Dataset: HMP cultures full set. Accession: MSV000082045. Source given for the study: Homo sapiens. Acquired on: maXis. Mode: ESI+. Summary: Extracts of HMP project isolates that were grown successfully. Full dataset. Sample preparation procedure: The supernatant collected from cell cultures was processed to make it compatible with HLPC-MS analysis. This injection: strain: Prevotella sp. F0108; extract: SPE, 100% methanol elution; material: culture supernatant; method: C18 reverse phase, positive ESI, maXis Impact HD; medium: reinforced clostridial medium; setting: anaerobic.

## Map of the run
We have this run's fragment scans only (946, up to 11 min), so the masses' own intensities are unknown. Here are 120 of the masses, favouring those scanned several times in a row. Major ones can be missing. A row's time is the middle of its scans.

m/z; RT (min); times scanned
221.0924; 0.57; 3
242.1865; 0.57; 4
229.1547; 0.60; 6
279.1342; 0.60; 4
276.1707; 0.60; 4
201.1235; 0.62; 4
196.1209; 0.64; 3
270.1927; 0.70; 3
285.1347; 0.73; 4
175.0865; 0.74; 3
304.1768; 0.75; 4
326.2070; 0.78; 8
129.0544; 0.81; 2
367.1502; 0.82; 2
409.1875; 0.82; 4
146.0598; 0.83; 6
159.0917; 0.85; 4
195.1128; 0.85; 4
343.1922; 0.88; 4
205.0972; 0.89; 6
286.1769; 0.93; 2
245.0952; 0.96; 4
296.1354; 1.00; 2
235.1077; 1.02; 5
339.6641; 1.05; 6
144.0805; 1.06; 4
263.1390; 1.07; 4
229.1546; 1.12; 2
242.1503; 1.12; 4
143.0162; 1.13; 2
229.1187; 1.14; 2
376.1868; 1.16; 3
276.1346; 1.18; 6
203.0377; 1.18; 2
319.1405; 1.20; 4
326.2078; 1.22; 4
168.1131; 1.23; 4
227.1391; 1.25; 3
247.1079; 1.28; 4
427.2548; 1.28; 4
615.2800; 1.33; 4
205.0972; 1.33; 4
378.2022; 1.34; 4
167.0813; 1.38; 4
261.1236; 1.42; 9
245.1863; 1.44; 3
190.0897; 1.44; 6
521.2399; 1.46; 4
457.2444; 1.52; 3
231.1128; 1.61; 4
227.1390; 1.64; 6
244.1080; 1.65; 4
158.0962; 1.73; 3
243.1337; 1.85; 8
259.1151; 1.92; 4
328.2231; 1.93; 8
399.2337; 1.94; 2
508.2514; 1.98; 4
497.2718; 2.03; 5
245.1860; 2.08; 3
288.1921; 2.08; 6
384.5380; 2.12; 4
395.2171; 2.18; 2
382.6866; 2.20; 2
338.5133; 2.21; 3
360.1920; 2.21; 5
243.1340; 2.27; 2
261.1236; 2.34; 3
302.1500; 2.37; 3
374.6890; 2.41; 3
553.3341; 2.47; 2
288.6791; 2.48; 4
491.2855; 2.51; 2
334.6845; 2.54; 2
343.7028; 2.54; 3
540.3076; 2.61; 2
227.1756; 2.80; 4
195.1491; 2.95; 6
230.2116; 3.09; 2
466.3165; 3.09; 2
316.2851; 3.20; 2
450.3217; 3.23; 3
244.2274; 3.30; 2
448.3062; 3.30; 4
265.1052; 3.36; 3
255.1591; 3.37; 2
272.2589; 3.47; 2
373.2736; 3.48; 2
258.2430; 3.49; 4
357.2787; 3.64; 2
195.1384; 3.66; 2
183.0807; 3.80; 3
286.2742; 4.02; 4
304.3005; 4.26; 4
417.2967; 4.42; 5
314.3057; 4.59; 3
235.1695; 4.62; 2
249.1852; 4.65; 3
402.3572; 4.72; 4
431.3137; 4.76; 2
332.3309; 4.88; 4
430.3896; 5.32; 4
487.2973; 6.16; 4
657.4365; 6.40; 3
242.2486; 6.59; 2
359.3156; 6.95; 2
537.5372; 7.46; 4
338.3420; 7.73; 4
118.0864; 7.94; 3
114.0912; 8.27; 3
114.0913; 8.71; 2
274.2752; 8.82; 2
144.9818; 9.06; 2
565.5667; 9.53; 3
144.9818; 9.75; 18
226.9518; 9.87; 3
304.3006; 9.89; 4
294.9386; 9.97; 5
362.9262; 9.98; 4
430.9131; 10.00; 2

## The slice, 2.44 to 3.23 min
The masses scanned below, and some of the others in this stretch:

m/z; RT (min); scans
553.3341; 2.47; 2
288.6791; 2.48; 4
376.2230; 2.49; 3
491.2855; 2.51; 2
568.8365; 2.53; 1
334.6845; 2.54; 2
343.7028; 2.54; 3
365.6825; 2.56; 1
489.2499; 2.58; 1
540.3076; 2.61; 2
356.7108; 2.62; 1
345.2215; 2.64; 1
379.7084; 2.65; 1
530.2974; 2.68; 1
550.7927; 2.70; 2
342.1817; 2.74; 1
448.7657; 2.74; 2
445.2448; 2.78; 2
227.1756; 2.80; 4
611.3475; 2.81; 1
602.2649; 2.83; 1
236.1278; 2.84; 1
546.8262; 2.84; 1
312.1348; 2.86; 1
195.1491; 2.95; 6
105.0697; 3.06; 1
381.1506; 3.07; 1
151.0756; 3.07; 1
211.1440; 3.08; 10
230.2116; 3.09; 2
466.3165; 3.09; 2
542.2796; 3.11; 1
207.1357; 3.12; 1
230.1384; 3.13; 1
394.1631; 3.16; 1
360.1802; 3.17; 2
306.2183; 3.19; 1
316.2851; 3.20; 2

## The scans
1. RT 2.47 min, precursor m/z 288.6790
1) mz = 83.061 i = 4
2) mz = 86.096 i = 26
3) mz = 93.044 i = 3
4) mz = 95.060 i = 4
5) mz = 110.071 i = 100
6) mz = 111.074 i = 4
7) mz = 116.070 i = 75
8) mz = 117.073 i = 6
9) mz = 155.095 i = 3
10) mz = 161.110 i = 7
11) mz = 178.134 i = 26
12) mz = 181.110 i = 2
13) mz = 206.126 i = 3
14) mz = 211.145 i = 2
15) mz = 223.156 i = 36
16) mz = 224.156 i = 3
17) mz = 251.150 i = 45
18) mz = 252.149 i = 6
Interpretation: By mass alone: 86.096 C5H12N+. Often a marker: 86.096 (leucine or isoleucine immonium); isomers are possible. Formula: undetermined. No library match.

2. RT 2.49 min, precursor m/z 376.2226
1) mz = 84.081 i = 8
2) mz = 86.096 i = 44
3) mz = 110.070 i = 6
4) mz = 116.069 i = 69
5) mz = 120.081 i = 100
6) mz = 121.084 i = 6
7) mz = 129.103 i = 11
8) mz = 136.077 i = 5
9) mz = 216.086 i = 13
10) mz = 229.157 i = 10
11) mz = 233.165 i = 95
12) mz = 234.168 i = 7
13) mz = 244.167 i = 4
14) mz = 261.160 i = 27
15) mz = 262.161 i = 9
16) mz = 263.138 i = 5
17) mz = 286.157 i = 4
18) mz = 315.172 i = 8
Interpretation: Tentatively Leu-Phe-Pro, CC(C)CC(N)C(=O)NC(Cc1ccccc1)C(=O)N1CCCC1C(=O)O or a related isomer (C20H29N3O4, [M+H]+). Estimated probability 0.52.
Peak formulas, by exact mass: 84.081 C5H10N+ | 86.096 C5H12N+ | 110.070 C5H8N3+ | 116.069 C5H10NO2+ | 120.081 C8H10N+ | 129.103 C6H13N2O+ | 136.077 C8H10NO+ | 233.165 C14H21N2O+ | 244.167 C11H22N3O3+ | 261.160 C15H21N2O2+ | 263.138 C14H19N2O3+ | 315.172 C18H23N2O3+ (loss of C2H7NO)
Possible structures for C20H29N3O4 [M+H]+ (probability): Leu-Phe-Pro, CC(C)CC(N)C(=O)NC(Cc1ccccc1)C(=O)N1CCCC1C(=O)O (25%) | Ile-Phe-Pro, CCC(C)C(N)C(=O)NC(Cc1ccccc1)C(=O)N1CCCC1C(=O)O (9%) | Phe-Leu-Pro, CC(C)CC(NC(=O)C(N)Cc1ccccc1)C(=O)N1CCCC1C(=O)O (4%) | Phe-Ile-Pro, CCC(C)C(NC(=O)C(N)Cc1ccccc1)C(=O)N1CCCC1C(=O)O (4%) | other (58%)

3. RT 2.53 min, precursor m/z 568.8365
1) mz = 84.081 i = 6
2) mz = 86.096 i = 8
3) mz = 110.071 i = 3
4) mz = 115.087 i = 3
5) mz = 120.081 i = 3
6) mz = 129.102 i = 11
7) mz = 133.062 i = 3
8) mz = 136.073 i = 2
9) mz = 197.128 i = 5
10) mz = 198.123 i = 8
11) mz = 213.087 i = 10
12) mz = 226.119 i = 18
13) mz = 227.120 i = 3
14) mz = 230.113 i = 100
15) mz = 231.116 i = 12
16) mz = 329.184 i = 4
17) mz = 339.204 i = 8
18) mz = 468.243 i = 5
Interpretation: By mass alone: 86.096 C5H12N+, 84.081 C5H10N+. Formula: undetermined. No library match.

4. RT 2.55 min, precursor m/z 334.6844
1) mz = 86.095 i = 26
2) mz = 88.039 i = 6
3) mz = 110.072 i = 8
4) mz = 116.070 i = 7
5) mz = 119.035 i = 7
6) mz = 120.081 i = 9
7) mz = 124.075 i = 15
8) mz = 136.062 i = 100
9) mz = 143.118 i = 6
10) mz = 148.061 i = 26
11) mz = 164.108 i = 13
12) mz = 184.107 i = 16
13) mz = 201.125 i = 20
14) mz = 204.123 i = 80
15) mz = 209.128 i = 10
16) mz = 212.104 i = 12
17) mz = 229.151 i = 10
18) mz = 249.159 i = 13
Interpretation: By mass alone: 120.081 C8H10N+, 116.070 C5H10NO2+, 88.039 C3H6NO2+, 86.095 C5H12N+. Often a marker: 86.095 (leucine or isoleucine immonium); isomers are possible. Formula: undetermined. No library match.

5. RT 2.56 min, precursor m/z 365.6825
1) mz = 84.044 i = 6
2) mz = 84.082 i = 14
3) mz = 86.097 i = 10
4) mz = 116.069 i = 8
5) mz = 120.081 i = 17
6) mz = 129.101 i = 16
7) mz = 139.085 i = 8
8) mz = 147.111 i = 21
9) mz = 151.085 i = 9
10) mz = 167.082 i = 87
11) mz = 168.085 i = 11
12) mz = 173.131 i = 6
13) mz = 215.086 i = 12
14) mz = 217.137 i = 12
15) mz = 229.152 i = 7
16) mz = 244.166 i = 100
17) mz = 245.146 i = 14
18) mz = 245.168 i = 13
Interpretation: By mass alone: 120.081 C8H10N+, 86.097 C5H12N+, 84.082 C5H10N+, 84.044 C4H6NO+. Often a marker: 120.081 (phenylalanine immonium); isomers are possible. Formula: undetermined. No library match.

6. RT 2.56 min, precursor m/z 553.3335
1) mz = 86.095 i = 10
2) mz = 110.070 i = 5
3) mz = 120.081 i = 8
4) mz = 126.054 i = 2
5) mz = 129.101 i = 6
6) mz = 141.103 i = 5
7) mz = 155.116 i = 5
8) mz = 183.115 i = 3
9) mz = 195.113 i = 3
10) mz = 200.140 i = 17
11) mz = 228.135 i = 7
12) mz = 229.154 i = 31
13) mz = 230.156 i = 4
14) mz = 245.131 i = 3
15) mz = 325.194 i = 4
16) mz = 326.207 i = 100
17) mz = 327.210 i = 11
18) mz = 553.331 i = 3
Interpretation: Likely formula C26H44N6O7 ([M+H]+, ion C26H45N6O7+). Estimated probability 0.96. Class: Polypeptides.
Peak formulas, by exact mass: 86.095 C5H12N+ | 120.081 C8H10N+ | 141.103 C7H13N2O+ | 200.140 C9H18N3O2+ | 228.135 C10H18N3O3+ | 229.154 C11H21N2O3+ | 326.207 C16H28N3O4+ | 553.331 C26H45N6O7+ (precursor)

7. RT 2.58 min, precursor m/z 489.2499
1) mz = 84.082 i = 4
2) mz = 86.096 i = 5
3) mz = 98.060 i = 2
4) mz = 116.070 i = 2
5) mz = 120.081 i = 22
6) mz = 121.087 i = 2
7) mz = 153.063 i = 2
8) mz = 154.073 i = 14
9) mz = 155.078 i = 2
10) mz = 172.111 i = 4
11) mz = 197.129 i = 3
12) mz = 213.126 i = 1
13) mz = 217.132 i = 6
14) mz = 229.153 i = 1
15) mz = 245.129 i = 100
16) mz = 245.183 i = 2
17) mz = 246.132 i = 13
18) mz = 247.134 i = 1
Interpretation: The ion is C28H33N4O4+. Estimated probability 1.00. Class: Carboxylic acids and derivatives.
Peak formulas, by exact mass: 86.096 C5H12N+ | 120.081 C8H10N+ | 154.073 C7H10N2O2+• | 217.132 C13H17N2O+ | 245.129 C14H17N2O2+

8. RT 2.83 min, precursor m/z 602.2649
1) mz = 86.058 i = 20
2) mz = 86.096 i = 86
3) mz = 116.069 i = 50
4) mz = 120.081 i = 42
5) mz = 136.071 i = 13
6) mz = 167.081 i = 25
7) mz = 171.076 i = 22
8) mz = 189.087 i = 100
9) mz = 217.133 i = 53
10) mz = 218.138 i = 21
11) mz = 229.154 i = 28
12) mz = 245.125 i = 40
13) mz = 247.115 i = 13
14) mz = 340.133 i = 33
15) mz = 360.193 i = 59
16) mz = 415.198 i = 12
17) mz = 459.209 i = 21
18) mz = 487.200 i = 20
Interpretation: Likely formula C29H39N5O7S ([M+H]+, ion C29H40N5O7S+). A better scan would help confirm this. Estimated probability 0.93.
Peak formulas, by exact mass: 86.096 C5H12N+ | 120.081 C8H10N+ | 136.071 C3H10N3O3+ | 167.081 C8H11N2O2+ | 171.076 C7H11N2O3+ | 189.087 C7H13N2O4+ | 217.133 C13H17N2O+ | 229.154 C11H21N2O3+ | 245.125 C9H17N4O4+ | 247.115 C15H19OS+ | 340.133 C15H22N3O4S+ | 415.198 C21H27N4O5+
Possible structures for C29H39N5O7S [M+H]+ (probability): CSCCC(NC(=O)C1CCC(=O)N1)C(=O)N1CCCC1C(=O)NC(Cc1ccccc1)C(=O)N1CCCC1C(=O)O (in silico) (19%) | other (81%)

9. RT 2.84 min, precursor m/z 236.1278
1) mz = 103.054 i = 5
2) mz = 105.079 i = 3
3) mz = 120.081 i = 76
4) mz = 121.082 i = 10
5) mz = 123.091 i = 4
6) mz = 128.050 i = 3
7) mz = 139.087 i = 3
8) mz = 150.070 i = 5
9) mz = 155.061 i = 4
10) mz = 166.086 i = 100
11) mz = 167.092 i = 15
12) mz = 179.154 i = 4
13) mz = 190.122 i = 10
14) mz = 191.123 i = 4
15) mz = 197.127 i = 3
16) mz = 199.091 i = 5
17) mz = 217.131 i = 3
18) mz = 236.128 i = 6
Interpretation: [M+H]+ of C13H17NO3: Phe-C4:0, CCCC(=O)NC(Cc1ccccc1)C(=O)O, or an isomer much like it. Estimated probability 0.92. Class: Carboxylic acids and derivatives. A better scan would help confirm this.
Peak formulas, by exact mass: 103.054 C8H7+ | 120.081 C8H10N+ | 166.086 C9H12NO2+ (loss of C4H6O) | 190.122 C12H16NO+ (loss of CH2O2) | 236.128 C13H18NO3+ (precursor)
Possible structures for C13H17NO3 [M+H]+ (probability): Phe-C4:0, CCCC(=O)NC(Cc1ccccc1)C(=O)O (20%) | 2-(2-methylpropanoylamino)-3-phenylpropanoic acid, CC(C)C(=O)NC(Cc1ccccc1)C(=O)O (7%) | other (73%)

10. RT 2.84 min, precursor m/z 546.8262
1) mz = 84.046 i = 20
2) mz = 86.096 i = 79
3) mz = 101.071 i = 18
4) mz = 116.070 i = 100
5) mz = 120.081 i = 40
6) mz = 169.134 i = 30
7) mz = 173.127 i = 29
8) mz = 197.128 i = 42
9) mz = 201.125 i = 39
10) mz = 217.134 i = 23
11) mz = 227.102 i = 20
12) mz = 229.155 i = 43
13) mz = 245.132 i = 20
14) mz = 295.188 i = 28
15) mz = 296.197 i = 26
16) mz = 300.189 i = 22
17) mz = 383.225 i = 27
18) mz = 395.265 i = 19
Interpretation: By mass alone: 169.134 C9H17N2O+, 120.081 C8H10N+, 116.070 C5H10NO2+, 101.071 C4H9N2O+, 86.096 C5H12N+. Often a marker: 120.081 (phenylalanine immonium), 86.096 (leucine or isoleucine immonium); isomers are possible. Formula: undetermined. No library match.

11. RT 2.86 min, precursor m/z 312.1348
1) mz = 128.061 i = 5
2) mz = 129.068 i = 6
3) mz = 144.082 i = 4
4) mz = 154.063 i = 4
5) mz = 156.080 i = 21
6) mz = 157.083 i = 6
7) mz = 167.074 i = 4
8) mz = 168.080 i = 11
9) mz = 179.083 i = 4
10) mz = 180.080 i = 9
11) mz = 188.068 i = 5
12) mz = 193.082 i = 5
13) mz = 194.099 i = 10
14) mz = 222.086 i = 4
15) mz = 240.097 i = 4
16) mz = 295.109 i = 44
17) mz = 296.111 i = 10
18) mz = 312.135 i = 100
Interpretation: The ion is C17H18N3O3+. Estimated probability 0.99.
Peak formulas, by exact mass: 144.082 C10H10N+ | 156.080 C11H10N+ | 168.080 C12H10N+ | 179.083 C9H11N2O2+ | 180.080 C13H10N+ | 222.086 C10H12N3O3+ (loss of C7H6) | 295.109 C17H15N2O3+ (loss of NH3) | 312.135 C17H18N3O3+ (precursor)

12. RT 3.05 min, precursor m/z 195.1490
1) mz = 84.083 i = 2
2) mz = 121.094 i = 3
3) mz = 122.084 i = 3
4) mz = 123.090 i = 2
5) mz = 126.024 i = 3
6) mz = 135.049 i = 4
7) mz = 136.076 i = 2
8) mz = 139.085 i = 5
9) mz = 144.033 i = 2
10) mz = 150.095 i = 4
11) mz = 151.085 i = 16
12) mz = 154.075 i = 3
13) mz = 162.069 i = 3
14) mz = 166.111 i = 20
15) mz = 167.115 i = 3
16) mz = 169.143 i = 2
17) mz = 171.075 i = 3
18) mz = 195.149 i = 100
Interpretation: Ion formula probably C11H19N2O+.

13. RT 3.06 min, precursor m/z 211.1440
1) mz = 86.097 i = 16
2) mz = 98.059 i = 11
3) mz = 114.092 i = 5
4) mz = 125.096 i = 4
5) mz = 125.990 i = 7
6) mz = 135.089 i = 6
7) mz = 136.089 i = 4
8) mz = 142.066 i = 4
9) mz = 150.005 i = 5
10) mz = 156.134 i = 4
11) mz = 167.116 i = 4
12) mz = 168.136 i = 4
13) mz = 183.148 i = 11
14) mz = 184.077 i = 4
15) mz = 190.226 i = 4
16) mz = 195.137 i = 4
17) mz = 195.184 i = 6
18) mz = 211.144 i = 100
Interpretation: The ion is C11H19N2O2+.

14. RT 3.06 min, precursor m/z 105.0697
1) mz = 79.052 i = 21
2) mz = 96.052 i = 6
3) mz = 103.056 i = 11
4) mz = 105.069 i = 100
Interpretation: The ion is C8H9+. A better scan would help confirm this.

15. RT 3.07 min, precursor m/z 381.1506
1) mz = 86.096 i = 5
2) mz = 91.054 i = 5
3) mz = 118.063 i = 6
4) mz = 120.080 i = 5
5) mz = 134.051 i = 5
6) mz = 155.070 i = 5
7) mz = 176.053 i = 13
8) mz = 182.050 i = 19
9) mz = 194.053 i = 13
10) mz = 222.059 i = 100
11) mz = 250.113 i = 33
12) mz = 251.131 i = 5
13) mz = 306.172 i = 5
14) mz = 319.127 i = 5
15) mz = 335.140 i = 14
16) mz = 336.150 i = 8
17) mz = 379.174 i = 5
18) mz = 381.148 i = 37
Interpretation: Ion formula probably C18H25N2O5S+. A better scan would help confirm this. Estimated probability 0.53.
Peak formulas, by exact mass: 86.096 C5H12N+ | 91.054 C7H7+ | 120.080 C8H10N+ | 155.070 C8H11O3+ | 176.053 C10H10NS+ | 182.050 C8H10N2OS+• | 222.059 C11H12NO2S+ | 306.172 C17H24NO4+ (loss of CHNOS) | 319.127 C16H19N2O5+ (loss of C2H6S) | 335.140 C17H23N2O3S+ (loss of CH2O2) | 381.148 C18H25N2O5S+ (precursor)

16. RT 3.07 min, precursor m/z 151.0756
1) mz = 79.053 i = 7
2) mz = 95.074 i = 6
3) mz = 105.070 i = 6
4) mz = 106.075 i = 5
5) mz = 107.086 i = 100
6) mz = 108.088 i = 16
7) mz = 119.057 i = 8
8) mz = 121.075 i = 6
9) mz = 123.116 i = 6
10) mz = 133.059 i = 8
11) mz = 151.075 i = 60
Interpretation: Likely formula C9H10O2 ([M+H]+, ion C9H11O2+). A better scan would help confirm this. Estimated probability 0.92.
Peak formulas, by exact mass: 79.053 C6H7+ (loss of C3H4O2) | 105.070 C8H9+ (loss of CH2O2) | 107.086 C8H11+ (loss of CO2) | 151.075 C9H11O2+ (precursor)
Possible structures for C9H10O2 [M+H]+ (probability): 3,5-dimethylbenzoic acid, Cc1cc(C)cc(C(=O)O)c1 (30%) | 3,4-Dimethylbenzoic acid, Cc1ccc(C(=O)O)cc1C (16%) | 2,3-dimethylbenzoic acid, Cc1cccc(C(=O)O)c1C (8%) | other (46%)

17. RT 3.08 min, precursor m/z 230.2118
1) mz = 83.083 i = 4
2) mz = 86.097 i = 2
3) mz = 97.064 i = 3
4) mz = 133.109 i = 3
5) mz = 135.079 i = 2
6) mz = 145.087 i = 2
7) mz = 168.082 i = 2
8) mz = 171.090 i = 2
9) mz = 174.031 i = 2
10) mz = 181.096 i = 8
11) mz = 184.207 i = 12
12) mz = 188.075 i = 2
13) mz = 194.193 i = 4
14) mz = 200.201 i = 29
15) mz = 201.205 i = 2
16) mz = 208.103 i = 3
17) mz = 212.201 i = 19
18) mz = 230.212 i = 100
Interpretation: Likely formula C13H27NO2 ([M+H]+, ion C13H28NO2+). Estimated probability 0.82.
Peak formulas, by exact mass: 86.097 C5H12N+ | 97.064 C6H9O+ | 184.207 C12H26N+ (loss of CH2O2) | 200.201 C12H26NO+ (loss of CH2O) | 212.201 C13H26NO+ (loss of H2O) | 230.212 C13H28NO2+ (precursor)

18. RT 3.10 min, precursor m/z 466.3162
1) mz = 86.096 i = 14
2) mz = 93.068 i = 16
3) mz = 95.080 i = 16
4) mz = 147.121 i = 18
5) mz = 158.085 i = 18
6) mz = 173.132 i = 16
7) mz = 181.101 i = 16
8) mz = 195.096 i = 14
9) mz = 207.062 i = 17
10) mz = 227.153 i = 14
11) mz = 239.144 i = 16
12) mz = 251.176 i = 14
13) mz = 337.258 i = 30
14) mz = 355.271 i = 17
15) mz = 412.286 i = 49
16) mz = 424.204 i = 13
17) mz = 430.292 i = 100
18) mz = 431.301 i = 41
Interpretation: The ion is C26H44NO6+.

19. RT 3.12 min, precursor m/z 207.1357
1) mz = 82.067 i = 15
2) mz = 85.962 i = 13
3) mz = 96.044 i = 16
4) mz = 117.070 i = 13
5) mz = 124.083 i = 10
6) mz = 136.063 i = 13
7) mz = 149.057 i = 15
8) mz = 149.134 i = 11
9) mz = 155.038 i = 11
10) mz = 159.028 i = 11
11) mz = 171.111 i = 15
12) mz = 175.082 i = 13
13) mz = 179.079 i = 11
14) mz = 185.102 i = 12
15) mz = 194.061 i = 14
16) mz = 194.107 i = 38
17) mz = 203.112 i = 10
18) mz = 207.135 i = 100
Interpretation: By mass alone: 117.070 C9H9+. Formula: undetermined. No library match.

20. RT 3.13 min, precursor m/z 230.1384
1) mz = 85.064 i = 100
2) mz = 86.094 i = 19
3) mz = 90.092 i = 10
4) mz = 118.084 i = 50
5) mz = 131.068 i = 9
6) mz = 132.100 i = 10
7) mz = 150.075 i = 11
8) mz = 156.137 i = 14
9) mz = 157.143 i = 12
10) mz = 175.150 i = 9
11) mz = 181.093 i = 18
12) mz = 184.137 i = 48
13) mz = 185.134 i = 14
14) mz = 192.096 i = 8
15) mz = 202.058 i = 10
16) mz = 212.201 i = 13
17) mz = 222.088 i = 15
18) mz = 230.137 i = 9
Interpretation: Likely formula C11H19NO4 ([M+H]+, ion C11H20NO4+).

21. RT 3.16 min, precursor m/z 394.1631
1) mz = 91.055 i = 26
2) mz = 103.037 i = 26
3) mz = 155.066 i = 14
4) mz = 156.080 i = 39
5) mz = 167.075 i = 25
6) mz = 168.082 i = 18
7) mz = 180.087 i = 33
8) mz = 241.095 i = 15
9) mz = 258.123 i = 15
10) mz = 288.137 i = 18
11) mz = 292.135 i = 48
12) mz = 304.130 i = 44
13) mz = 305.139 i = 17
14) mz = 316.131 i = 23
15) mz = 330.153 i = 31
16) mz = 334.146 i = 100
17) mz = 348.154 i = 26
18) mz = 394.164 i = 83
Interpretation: Ion formula probably C23H24NO5+. Estimated probability 0.68.
Peak formulas, by exact mass: 91.055 C7H7+ | 156.080 C11H10N+ | 168.082 C12H10N+ | 180.087 C6H14NO5+ | 241.095 C11H15NO5+• | 258.123 C16H18O3+• | 288.137 C20H18NO+ | 292.135 C19H18NO2+ | 304.130 C17H20O5+• | 305.139 C17H21O5+ (loss of C6H3N) | 316.131 C18H20O5+• | 334.146 C21H20NO3+ (loss of C2H4O2) | 394.164 C23H24NO5+ (precursor)

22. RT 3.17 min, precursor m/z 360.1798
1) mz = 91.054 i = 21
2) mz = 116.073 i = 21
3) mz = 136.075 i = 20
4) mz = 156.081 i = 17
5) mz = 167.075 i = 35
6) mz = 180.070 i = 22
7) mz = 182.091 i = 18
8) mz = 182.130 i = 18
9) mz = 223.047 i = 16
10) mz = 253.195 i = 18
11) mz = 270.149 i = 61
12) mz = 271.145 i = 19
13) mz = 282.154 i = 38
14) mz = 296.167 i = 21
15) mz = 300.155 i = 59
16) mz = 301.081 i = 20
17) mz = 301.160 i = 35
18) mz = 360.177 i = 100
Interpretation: By mass alone: 156.081 C11H10N+. Formula: undetermined. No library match.

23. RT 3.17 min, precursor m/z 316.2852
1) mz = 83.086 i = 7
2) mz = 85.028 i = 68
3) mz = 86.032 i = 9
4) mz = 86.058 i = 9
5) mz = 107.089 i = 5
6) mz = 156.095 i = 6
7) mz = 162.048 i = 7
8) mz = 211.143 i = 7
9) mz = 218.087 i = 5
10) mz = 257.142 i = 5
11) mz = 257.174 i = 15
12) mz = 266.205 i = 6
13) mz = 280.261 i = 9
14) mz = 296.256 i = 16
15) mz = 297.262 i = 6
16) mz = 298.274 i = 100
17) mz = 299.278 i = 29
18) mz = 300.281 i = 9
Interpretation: Likely formula C18H37NO3 ([M+H]+, ion C18H38NO3+). Estimated probability 0.81.
Peak formulas, by exact mass: 83.086 C6H11+ | 85.028 C4H5O2+ | 280.261 C18H34NO+ (loss of 2 H2O) | 298.274 C18H36NO2+ (loss of H2O)

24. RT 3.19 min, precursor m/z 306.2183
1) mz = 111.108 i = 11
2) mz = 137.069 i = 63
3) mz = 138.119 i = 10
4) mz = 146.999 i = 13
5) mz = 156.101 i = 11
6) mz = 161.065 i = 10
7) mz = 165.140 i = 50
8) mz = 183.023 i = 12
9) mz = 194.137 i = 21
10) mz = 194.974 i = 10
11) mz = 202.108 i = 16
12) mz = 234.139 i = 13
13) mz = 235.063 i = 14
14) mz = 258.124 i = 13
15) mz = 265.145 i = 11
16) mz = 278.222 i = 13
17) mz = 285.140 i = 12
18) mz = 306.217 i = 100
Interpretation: By mass alone: 165.140 C10H17N2+. Formula: undetermined. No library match.

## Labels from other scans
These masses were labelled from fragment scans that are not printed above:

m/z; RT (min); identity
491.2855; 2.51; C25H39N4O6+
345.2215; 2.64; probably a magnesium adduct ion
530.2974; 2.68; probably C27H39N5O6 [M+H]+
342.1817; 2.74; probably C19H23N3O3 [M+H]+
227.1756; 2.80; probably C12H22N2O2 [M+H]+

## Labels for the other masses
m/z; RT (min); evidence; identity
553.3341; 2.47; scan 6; probably C26H44N6O7 [M+H]+
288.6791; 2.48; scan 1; unknown
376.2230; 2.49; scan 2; tentatively Leu-Phe-Pro or an isomer, C20H29N3O4 [M+H]+
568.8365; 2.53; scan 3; unknown
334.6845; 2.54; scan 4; unknown
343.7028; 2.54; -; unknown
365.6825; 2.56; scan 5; unknown
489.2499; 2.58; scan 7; C28H33N4O4+
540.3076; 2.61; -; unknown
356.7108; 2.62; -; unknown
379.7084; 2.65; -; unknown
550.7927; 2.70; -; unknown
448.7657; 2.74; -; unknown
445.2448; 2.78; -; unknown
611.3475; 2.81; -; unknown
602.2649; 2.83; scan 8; probably C29H39N5O7S [M+H]+
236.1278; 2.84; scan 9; likely Phe-C4:0 or an isomer, C13H17NO3 [M+H]+
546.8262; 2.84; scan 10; unknown
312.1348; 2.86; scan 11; C17H18N3O3+
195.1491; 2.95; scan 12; tentatively C11H19N2O+
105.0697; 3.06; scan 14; probably C8H9+
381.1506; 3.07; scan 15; tentatively C18H25N2O5S+
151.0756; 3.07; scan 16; probably C9H10O2 [M+H]+
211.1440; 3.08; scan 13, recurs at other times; probably C11H19N2O2+ (perhaps background, or a peak's tail)
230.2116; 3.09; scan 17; probably C13H27NO2 [M+H]+
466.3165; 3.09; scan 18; probably C26H44NO6+
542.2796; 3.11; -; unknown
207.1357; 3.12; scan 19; unknown
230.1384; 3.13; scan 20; probably C11H19NO4 [M+H]+
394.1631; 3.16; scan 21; tentatively C23H24NO5+
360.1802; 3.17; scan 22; unknown
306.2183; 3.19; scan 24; unknown
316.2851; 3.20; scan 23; probably C18H37NO3 [M+H]+